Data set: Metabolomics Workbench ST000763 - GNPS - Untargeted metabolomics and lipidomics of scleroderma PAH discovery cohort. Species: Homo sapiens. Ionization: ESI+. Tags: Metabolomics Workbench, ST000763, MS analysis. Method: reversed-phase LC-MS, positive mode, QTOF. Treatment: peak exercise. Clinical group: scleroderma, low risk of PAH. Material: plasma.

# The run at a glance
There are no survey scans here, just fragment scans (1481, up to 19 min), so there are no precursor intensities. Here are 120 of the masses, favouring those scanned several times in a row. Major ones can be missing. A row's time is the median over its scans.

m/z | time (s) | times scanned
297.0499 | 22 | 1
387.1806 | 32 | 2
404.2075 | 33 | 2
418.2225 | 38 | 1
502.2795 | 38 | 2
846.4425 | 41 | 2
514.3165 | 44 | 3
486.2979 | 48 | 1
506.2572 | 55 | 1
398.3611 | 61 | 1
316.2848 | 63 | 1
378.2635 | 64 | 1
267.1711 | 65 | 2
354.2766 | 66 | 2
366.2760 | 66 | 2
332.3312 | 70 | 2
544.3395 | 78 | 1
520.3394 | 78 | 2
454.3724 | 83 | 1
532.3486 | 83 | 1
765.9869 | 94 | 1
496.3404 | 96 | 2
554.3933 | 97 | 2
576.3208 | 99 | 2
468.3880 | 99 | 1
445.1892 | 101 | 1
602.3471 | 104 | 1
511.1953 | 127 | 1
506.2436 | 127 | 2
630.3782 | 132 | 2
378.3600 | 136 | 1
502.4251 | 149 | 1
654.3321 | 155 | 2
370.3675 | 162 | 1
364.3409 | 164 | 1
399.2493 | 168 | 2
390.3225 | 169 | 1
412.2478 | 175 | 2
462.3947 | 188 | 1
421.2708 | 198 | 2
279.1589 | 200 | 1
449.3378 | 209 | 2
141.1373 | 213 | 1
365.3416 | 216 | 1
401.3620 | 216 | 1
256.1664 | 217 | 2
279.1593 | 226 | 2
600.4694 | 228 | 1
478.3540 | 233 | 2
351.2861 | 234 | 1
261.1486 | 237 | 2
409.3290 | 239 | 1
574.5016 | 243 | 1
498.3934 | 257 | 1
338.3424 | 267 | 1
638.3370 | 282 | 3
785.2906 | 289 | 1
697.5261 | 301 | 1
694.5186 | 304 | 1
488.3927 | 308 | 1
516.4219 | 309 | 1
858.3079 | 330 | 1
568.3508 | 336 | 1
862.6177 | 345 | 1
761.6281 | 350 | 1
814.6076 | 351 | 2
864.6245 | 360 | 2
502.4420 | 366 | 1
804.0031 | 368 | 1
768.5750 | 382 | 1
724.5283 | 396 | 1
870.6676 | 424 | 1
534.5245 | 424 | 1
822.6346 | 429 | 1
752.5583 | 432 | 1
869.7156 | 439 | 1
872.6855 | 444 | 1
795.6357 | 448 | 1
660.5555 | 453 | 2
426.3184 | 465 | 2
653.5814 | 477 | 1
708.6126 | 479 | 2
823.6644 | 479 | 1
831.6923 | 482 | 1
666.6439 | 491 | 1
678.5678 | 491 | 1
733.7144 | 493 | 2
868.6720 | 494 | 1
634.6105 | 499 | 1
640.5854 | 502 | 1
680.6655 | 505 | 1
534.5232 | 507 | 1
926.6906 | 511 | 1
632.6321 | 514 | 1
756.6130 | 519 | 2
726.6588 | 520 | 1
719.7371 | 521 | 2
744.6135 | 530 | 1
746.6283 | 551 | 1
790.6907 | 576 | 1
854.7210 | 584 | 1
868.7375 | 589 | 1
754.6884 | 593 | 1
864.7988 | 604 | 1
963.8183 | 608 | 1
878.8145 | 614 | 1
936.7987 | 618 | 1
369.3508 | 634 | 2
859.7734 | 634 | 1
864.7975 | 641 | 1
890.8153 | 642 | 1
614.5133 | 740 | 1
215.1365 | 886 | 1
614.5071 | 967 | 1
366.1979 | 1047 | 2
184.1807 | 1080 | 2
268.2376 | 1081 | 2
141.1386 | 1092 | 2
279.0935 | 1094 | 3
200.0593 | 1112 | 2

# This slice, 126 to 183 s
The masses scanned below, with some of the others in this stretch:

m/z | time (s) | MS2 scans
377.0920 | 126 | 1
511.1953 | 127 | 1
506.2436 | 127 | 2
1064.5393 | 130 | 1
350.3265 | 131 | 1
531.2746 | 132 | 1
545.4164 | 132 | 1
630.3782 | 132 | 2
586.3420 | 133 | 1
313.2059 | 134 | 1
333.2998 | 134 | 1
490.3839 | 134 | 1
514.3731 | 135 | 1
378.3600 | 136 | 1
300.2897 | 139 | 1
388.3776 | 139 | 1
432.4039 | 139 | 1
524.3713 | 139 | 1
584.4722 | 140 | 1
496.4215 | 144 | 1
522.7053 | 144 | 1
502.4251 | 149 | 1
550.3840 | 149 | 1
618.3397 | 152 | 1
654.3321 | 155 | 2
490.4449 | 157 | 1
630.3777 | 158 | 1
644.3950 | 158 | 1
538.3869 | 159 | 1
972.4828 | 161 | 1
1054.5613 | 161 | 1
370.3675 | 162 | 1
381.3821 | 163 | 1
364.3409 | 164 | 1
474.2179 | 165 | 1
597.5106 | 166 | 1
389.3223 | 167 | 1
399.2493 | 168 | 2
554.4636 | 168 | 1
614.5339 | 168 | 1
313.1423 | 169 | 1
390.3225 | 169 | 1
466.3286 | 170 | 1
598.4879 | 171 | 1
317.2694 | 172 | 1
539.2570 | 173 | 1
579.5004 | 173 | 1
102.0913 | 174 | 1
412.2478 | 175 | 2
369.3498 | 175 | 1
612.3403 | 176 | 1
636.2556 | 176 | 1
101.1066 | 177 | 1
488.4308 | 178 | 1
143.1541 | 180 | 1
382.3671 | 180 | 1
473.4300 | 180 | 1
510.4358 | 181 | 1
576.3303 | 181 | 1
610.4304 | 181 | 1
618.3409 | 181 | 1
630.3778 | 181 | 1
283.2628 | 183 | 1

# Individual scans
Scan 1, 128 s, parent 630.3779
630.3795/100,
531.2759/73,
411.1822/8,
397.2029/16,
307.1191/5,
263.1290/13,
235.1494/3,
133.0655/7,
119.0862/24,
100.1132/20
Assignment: Small ions: 119.0862 C9H11+, 100.1132 C6H14N+. Tentative formulas, best first: C39H52NO6+ 0.19. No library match.

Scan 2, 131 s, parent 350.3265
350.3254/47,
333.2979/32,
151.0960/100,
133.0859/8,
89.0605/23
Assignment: [M+NH4]+ of C19H40O4; a weak lead is 2-[2-(2-tridecoxyethoxy)ethoxy]ethanol, CCCCCCCCCCCCCOCCOCCOCCO or something close to it. Class: Organooxygen compounds.
Annotated peaks: 151.0960: C6H15O4+; 350.3254: precursor

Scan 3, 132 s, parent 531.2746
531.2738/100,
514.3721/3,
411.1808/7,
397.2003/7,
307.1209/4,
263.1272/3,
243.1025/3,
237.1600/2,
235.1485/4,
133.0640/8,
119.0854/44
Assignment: Tentative composition C33H39O6+. Another ion of the same compound would help confirm this.
Annotated peaks: 119.0854: C9H11+; 133.0640: C9H9O+; 235.1485: C18H19+; 243.1025: C15H15O3+; 263.1272: C15H19O4+; 397.2003: C24H29O5+; 411.1808: C24H27O6+; 531.2738: precursor

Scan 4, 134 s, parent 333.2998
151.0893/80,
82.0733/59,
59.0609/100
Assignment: Appears at about the same time as scan 2, and together they fit one molecule, C19H40O4, as [M+NH4]+ there and [M+H]+ here. That would make the ion C19H41O4+.

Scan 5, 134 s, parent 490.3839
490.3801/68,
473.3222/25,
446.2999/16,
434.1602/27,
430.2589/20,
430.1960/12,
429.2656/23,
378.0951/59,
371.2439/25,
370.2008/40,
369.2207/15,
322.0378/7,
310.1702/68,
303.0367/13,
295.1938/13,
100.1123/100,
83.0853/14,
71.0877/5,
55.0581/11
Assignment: Small ions: 100.1123 C6H14N+, 83.0853 C6H11+. Formula: undetermined. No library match.

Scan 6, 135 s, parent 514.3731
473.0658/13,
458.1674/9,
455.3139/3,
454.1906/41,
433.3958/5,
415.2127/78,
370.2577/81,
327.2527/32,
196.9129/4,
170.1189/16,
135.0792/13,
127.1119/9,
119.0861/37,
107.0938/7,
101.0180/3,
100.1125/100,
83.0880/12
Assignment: Small ions: 170.1189 C9H16NO2+, 119.0861 C9H11+, 100.1125 C6H14N+. Formula: undetermined. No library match.

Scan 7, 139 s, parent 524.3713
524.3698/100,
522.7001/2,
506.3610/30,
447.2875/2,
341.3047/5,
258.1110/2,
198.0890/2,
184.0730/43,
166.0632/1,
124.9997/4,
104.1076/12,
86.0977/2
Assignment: Fragments are those of a lysophosphatidylcholine. Mass fits LPC 18:0, C26H54NO7P, as [M+H]+.
Annotated peaks: 104.1076: C5H14NO+; 124.9997: C2H6O4P+; 184.0730: C5H15NO4P+; 258.1110: C8H21NO6P+; 341.3047: C21H41O3+; 447.2875: C23H44O6P+; 506.3610: C26H53NO6P+ loss of H2O; 524.3698: precursor

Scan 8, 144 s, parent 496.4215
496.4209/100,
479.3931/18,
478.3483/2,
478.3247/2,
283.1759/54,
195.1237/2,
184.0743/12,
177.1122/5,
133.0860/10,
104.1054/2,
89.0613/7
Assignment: Likely formula C26H54O7 ([M+NH4]+, ion C26H58NO7+). Class: Organooxygen compounds.
Chance of each structure for C26H54O7 [M+NH4]+: 3,6,9,12,15,18-Hexaoxadotriacontan-1-ol, CCCCCCCCCCCCCCOCCOCCOCCOCCOCCOCCO (48%); CCCCCCCCCCCCC(C)OCCOCCOCCOCCOCCOCCO (in silico) (5%); other (47%)
Annotated peaks: 195.1237: C8H19O5+; 283.1759: C12H27O7+; 479.3931: C26H55O7+ loss of NH3; 496.4209: precursor

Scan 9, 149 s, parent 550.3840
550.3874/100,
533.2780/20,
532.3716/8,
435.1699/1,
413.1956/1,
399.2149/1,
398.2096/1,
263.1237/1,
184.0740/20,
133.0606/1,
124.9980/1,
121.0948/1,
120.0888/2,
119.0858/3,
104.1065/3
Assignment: LPC 20:1, C28H56NO7P, [M+H]+; lysophosphatidylcholine by its class-specific fragments.
Annotated peaks: 104.1065: C5H14NO+; 119.0858: C9H11+; 184.0740: C5H15NO4P+; 550.3874: precursor

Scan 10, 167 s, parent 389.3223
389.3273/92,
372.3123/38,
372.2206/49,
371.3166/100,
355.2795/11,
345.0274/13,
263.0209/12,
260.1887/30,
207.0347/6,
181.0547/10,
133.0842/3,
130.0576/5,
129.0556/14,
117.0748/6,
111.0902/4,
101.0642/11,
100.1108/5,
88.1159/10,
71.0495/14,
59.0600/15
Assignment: Small ions: 129.0556 C6H9O3+, 59.0600 C2H7N2+. Formula: undetermined. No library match.

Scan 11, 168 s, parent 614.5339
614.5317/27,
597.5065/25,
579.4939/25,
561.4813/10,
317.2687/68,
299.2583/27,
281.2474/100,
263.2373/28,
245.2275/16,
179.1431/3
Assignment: Likely formula C36H68O6 ([M+NH4]+, ion C36H72NO6+).
Annotated peaks: 245.2275: C18H29+; 263.2373: C18H31O+; 281.2474: C18H33O2+; 299.2583: C18H35O3+; 317.2687: C18H37O4+; 597.5065: C36H69O6+ loss of NH3; 614.5317: precursor

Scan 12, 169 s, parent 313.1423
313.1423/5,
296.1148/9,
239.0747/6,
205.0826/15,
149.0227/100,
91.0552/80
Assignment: Benzyl butyl phthalate, CCCCOC(=O)c1ccccc1C(=O)OCc1ccccc1 or a close isomer (C19H20O4, [M+H]+). Class: Benzene and substituted derivatives.
Chance of each structure for C19H20O4 [M+H]+: Benzyl butyl phthalate, CCCCOC(=O)c1ccccc1C(=O)OCc1ccccc1 (45%); other (55%)
Annotated peaks: 91.0552: C7H7+; 149.0227: C8H5O3+; 313.1423: precursor

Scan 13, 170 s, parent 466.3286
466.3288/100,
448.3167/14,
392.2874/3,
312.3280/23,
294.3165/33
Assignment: Likely formula C23H48NO6P ([M+H]+, ion C23H49NO6P+). Class: Glycerophospholipids.
Annotated peaks: 294.3165: C20H40N+; 312.3280: C20H42NO+; 448.3167: C23H47NO5P+ loss of H2O; 466.3288: precursor

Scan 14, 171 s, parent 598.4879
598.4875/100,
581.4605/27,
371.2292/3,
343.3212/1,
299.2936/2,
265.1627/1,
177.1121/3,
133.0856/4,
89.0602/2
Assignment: Likely formula C31H64O9 ([M+NH4]+, ion C31H68NO9+). Class: Organooxygen compounds.
Chance of each structure for C31H64O9 [M+NH4]+: CCCCCCCCCCCCCCCOCCOCCOCCOCCOCCOCCOCCOCCO (49%); CC(C)CCCC(C)CCCC(C)CCOCCOCCOCCOCCOCCOCCOCCOCCO (5%); other (46%)
Annotated peaks: 299.2936: C19H39O2+; 371.2292: C16H35O9+; 581.4605: C31H65O9+ loss of NH3; 598.4875: precursor

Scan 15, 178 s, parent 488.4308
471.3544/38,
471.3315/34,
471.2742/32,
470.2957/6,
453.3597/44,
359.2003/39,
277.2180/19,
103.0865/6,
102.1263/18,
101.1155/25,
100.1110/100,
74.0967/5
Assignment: Tentative composition C28H58NO5+. Another ion of the same compound would help confirm this.

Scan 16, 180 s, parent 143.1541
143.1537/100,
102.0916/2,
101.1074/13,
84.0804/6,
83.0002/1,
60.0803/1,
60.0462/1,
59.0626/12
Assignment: Likely formula C8H18N2 ([M+H]+, ion C8H19N2+).
Chance of each structure for C8H18N2 [M+H]+: N,N'-di(propan-2-yl)ethene-1,2-diamine, CC(C)NC=CNC(C)C (6%); N,N'-di(propan-2-yl)ethanimidamide, CC(=NC(C)C)NC(C)C (6%); other (88%)
Annotated peaks: 60.0803: C3H10N+ loss of C5H9N; 84.0804: C5H10N+ loss of C3H9N; 101.1074: C5H13N2+ loss of C3H6; 143.1537: precursor

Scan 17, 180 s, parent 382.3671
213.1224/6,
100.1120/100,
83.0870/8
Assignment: Tentative composition C24H48NO2+. A better scan would help confirm this.
Annotated peaks: 100.1120: C6H14N+

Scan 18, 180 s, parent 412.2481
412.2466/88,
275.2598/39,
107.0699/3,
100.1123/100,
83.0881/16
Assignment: Small ions: 100.1123 C6H14N+. Tentative formulas, best first: C25H34NO4+ 0.71. Top candidate: [M+H]+ of C25H33NO4. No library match.

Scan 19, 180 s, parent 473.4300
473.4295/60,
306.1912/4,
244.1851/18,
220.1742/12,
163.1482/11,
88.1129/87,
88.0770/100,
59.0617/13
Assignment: Small ions: 163.1482 C12H19+, 88.1129 C5H14N+. Formula: undetermined. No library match.

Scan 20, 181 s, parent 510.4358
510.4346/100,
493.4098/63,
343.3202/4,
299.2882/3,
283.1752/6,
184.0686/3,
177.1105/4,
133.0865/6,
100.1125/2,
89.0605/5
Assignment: Tentative composition C27H60NO7+. This spectrum alone may not be enough to confirm it.
Chance of each structure for C27H56O7 [M+NH4]+: CCCCCCCCCCCCCCCOCCOCCOCCOCCOCCOCCO (27%); other (73%)
Annotated peaks: 283.1752: C12H27O7+; 493.4098: C27H57O7+ loss of NH3; 510.4346: precursor

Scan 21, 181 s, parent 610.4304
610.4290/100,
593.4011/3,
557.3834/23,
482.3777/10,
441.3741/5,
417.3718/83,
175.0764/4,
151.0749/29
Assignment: Likely formula C34H56O8 ([M+NH4]+, ion C34H60NO8+). Class: Prenol lipids.
Chance of each structure for C34H56O8 [M+NH4]+: Cc1c(OC2OC(C(=O)O)C(O)C(O)C2O)cc2c(c1C)OC(C)(CCCC(C)CCCC(C)CCCC(C)C)CC2 (in silico) (19%); other (81%)
Annotated peaks: 151.0749: C9H11O2+; 175.0764: C11H11O2+; 417.3718: C28H49O2+; 441.3741: C30H49O2+; 482.3777: C32H50O3+•; 557.3834: C34H53O6+ loss of 2 H2O + NH3; 610.4290: precursor

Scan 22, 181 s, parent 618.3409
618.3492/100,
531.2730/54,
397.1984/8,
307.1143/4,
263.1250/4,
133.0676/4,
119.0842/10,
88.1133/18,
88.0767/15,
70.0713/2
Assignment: Small ions: 88.1133 C5H14N+, 88.0767 C4H10NO+. Formula: undetermined. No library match.

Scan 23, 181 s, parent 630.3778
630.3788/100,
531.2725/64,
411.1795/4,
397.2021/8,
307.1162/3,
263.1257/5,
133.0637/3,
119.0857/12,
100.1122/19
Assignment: Small ions: 119.0857 C9H11+, 100.1122 C6H14N+. Formula: undetermined. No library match.

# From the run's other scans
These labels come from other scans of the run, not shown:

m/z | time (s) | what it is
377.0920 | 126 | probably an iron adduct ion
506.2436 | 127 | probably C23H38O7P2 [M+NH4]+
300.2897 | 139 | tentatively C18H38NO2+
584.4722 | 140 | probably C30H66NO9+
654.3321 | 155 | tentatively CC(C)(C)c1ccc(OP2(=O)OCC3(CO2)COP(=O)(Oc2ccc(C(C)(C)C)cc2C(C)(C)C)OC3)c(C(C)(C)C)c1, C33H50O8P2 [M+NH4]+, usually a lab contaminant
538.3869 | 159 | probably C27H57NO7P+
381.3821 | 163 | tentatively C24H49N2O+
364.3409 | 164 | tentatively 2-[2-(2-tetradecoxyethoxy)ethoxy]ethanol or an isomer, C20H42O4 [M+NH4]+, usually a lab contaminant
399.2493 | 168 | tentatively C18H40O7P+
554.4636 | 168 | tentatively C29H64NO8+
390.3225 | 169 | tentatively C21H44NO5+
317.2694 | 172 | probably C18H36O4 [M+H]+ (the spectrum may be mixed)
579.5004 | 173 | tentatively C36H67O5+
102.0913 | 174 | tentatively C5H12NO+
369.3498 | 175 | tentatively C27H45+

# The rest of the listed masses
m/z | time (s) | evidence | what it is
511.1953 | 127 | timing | probably [M+Na]+ of the molecule that gives 506.2436 (C23H38O7P2)
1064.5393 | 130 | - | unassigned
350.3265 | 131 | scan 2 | tentatively 2-[2-(2-tridecoxyethoxy)ethoxy]ethanol or an isomer, C19H40O4 [M+NH4]+, usually a lab contaminant
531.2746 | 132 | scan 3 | tentatively C33H39O6+
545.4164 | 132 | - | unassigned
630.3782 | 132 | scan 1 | unassigned
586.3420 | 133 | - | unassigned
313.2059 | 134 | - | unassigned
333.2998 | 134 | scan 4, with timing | probably [M+H]+ of the molecule that gives 350.3265 (tentatively 2-[2-(2-tridecoxyethoxy)ethoxy]ethanol or an isomer), usually a lab contaminant
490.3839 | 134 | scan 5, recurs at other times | unassigned (perhaps background, or a peak's tail)
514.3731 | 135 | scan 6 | unassigned
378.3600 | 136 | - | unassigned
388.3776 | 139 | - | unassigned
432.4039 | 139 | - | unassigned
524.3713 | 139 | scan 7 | LPC 18:0, C26H54NO7P [M+H]+
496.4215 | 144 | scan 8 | probably C26H54O7 [M+NH4]+
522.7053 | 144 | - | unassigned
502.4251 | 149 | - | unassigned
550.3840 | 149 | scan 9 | LPC 20:1, C28H56NO7P [M+H]+
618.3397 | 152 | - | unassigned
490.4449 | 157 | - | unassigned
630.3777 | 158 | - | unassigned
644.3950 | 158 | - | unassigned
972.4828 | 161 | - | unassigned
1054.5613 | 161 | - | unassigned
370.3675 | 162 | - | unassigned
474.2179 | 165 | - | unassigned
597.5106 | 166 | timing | probably [M+H]+ of the molecule that gives 614.5339 (C36H68O6)
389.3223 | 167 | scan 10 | unassigned
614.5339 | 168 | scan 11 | probably C36H68O6 [M+NH4]+
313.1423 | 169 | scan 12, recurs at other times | Benzyl butyl phthalate or an isomer, C19H20O4 [M+H]+, usually a lab contaminant (perhaps background, or a peak's tail)
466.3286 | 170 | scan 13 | probably C23H48NO6P [M+H]+
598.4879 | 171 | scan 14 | probably C31H64O9 [M+NH4]+
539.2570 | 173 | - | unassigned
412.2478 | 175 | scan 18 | unassigned
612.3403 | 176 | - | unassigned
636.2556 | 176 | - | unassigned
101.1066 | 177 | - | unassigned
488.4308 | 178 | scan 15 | tentatively C28H58NO5+
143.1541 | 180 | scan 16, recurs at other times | probably C8H18N2 [M+H]+ (perhaps background, or a peak's tail)
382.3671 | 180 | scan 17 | tentatively C24H48NO2+
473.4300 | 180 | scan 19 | unassigned
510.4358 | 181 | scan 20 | tentatively C27H60NO7+
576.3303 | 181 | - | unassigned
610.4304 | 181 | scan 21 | probably C34H56O8 [M+NH4]+
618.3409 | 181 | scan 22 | unassigned
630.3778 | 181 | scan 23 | unassigned
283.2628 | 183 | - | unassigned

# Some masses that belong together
- At 127 s, 2 masses probably come from one molecule, C23H38O7P2: 506.2436 [M+NH4]+ and 511.1953 [M+Na]+.
- At 131 s, 2 masses probably come from one molecule, tentatively 2-[2-(2-tridecoxyethoxy)ethoxy]ethanol or an isomer (C19H40O4), usually a lab contaminant: 350.3265 [M+NH4]+ and 333.2998 [M+H]+.
- At 168 s, 2 masses probably come from one molecule, C36H68O6: 614.5339 [M+NH4]+ and 597.5106 [M+H]+.